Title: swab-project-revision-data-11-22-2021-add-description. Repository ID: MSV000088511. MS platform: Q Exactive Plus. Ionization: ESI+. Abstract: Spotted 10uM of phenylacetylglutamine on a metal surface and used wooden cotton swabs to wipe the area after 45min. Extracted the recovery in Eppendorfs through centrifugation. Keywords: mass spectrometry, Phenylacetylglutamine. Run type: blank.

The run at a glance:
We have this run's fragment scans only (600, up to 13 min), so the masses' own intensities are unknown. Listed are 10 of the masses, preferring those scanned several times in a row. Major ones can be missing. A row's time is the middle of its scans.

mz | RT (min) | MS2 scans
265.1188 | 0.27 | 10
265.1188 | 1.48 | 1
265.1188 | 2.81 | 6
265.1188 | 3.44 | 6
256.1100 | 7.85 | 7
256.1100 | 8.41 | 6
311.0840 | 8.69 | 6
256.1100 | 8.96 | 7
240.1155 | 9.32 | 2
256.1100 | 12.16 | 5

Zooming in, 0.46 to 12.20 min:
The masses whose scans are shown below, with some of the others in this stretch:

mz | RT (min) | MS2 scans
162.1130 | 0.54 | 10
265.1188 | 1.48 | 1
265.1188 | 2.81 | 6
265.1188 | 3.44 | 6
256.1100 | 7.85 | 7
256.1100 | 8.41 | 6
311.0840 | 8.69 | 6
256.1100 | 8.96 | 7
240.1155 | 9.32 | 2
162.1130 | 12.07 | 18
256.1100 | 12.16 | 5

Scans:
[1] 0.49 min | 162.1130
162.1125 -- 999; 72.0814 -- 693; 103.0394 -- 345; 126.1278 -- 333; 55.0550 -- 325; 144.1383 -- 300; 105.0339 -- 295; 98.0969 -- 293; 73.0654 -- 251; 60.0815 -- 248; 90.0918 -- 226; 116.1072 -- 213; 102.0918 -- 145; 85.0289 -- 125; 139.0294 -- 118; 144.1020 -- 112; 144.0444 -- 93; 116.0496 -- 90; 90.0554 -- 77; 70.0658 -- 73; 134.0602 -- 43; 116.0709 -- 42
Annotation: Composition C7H16NO3+; not identified further.
Peaks: 55.0550 C4H7+; 60.0815 C3H10N+; 70.0658 C4H8N+ loss of C3H8O3; 72.0814 C4H10N+ loss of C3H6O3; 73.0654 C4H9O+ loss of C3H7NO2; 85.0289 C4H5O2+; 90.0554 C3H8NO2+ loss of C4H8O; 90.0918 C4H12NO+ loss of C3H4O2; 98.0969 C6H12N+ loss of CH2O2 + H2O; 102.0918 C5H12NO+ loss of C2H4O2; 103.0394 C4H7O3+ loss of C3H9N; 116.0709 C5H10NO2+ loss of C2H6O; 116.1072 C6H14NO+ loss of CH2O2; 144.1020 C7H14NO2+ loss of H2O; 162.1125 precursor

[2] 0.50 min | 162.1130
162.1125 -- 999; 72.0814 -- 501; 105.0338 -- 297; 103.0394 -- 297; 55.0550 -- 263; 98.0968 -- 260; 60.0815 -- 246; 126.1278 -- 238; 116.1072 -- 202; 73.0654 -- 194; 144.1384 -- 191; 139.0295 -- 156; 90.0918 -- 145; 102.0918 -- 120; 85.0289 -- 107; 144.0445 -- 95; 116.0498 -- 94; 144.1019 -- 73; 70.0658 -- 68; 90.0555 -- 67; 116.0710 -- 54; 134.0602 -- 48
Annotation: Composition C7H16NO3+; not identified further.
Peaks: 55.0550 C4H7+; 60.0815 C3H10N+; 70.0658 C4H8N+ loss of C3H8O3; 72.0814 C4H10N+ loss of C3H6O3; 73.0654 C4H9O+ loss of C3H7NO2; 85.0289 C4H5O2+; 90.0555 C3H8NO2+ loss of C4H8O; 90.0918 C4H12NO+ loss of C3H4O2; 98.0968 C6H12N+ loss of CH2O2 + H2O; 102.0918 C5H12NO+ loss of C2H4O2; 103.0394 C4H7O3+ loss of C3H9N; 116.0710 C5H10NO2+ loss of C2H6O; 116.1072 C6H14NO+ loss of CH2O2; 144.1019 C7H14NO2+ loss of H2O; 162.1125 precursor

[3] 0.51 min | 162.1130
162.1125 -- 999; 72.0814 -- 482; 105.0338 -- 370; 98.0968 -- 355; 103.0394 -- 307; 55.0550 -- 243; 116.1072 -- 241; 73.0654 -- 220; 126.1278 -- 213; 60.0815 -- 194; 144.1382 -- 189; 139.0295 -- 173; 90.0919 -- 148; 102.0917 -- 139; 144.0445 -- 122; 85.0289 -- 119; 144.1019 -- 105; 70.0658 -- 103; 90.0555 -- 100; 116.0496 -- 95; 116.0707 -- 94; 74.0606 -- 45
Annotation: Composition C7H16NO3+; not identified further.
Peaks: 55.0550 C4H7+; 60.0815 C3H10N+; 70.0658 C4H8N+ loss of C3H8O3; 72.0814 C4H10N+ loss of C3H6O3; 73.0654 C4H9O+ loss of C3H7NO2; 74.0606 C3H8NO+ loss of C4H8O2; 85.0289 C4H5O2+; 90.0555 C3H8NO2+ loss of C4H8O; 90.0919 C4H12NO+ loss of C3H4O2; 98.0968 C6H12N+ loss of CH2O2 + H2O; 102.0917 C5H12NO+ loss of C2H4O2; 103.0394 C4H7O3+ loss of C3H9N; 116.0707 C5H10NO2+ loss of C2H6O; 116.1072 C6H14NO+ loss of CH2O2; 144.1019 C7H14NO2+ loss of H2O; 162.1125 precursor

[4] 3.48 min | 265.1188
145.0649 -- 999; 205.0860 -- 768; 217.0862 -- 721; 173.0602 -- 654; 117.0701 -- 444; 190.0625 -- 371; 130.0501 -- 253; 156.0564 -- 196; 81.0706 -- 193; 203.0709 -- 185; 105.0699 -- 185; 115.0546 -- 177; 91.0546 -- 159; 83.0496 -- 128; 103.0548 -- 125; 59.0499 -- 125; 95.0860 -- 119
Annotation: Likely formula C13H16N2O4 ([M+H]+, ion C13H17N2O4+).
Peaks: 59.0499 C3H7O+; 81.0706 C6H9+; 83.0496 C5H7O+; 91.0546 C7H7+; 95.0860 C7H11+; 103.0548 C8H7+; 105.0699 C8H9+; 115.0546 C9H7+; 117.0701 C9H9+; 130.0501 C5H8NO3+; 145.0649 C10H9O+; 156.0564 C11H8O+•; 173.0602 C11H9O2+ loss of C2H8N2O2; 190.0625 C11H10O3+•; 203.0709 C12H11O3+ loss of CH6N2O; 205.0860 C12H13O3+ loss of CH4N2O

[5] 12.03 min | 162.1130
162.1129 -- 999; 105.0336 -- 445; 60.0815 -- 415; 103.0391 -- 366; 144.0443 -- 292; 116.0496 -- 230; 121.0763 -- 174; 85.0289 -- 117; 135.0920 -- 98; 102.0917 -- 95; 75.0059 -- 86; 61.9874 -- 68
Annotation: Tentative composition C7H16NO3+.

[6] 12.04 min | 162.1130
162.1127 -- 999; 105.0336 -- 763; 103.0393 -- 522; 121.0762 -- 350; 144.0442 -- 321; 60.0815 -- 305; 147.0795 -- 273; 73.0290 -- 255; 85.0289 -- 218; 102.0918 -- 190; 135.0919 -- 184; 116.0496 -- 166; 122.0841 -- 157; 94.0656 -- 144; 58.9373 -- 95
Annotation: Tentative composition C7H16NO3+.

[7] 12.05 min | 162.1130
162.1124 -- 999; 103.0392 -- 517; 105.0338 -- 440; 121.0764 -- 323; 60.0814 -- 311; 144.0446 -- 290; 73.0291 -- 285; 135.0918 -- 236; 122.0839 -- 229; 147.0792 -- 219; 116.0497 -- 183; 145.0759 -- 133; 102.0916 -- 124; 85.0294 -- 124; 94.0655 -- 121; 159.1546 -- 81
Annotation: Tentative composition C7H16NO3+.

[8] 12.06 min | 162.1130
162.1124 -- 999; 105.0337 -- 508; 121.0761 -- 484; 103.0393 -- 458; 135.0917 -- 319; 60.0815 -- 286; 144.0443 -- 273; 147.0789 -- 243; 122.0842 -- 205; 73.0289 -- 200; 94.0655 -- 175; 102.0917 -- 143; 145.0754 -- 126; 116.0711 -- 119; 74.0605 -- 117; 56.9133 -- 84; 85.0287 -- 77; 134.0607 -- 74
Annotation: Tentative composition C7H16NO3+.

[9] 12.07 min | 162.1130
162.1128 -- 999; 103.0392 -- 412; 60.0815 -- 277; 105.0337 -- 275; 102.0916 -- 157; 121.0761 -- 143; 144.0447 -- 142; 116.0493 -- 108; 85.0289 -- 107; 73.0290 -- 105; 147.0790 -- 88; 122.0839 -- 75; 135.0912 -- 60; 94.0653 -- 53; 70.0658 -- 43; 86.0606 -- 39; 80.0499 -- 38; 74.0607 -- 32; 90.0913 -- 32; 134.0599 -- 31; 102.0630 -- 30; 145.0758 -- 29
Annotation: Composition C7H16NO3+; not identified further.
Peaks: 60.0815 C3H10N+; 70.0658 C4H8N+ loss of C3H8O3; 73.0290 C3H5O2+ loss of C4H11NO; 74.0607 C3H8NO+ loss of C4H8O2; 80.0499 C5H6N+; 85.0289 C4H5O2+; 86.0606 C4H8NO+ loss of C3H8O2; 90.0913 C4H12NO+ loss of C3H4O2; 94.0653 C6H8N+; 102.0916 C5H12NO+ loss of C2H4O2; 103.0392 C4H7O3+ loss of C3H9N; 162.1128 precursor

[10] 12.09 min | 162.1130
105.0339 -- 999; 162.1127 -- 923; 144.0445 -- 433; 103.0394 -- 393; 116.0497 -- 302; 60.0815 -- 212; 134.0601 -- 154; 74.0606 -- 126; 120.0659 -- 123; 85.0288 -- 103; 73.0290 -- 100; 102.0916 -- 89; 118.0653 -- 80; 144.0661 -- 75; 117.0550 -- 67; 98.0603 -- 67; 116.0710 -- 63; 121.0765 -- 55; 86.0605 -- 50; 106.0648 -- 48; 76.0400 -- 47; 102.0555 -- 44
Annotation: Tentative composition C7H16NO3+.

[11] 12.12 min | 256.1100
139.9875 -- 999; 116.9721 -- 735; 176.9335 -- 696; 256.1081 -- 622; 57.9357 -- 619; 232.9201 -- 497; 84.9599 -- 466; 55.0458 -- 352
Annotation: Reads as inorganic or metal-containing ion. A better scan would help confirm this.

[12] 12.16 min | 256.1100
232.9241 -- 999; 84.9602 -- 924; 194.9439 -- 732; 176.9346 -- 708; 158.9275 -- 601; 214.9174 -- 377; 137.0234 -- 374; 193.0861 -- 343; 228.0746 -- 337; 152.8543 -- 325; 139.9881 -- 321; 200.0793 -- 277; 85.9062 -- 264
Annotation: Reads as inorganic or metal-containing ion. A better scan would help confirm this.

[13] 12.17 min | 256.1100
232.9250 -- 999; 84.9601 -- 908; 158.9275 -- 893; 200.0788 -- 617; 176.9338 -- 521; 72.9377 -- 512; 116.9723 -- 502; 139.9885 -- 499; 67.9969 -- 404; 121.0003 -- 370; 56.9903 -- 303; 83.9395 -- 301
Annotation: Reads as inorganic or metal-containing ion. A better scan would help confirm this.

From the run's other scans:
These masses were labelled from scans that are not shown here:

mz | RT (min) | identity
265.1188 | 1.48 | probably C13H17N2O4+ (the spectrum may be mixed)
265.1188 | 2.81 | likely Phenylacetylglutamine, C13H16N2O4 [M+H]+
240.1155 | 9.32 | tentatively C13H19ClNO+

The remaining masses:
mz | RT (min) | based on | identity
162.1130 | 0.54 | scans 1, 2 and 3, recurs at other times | C7H16NO3+ (perhaps background, or a peak's tail)
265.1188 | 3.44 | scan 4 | probably C13H16N2O4 [M+H]+
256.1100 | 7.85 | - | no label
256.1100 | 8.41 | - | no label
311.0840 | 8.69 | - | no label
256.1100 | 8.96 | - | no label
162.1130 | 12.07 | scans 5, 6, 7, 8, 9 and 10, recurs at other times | tentatively C7H16NO3+ (perhaps background, or a peak's tail)
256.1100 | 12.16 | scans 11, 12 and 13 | probably an inorganic or metal-containing ion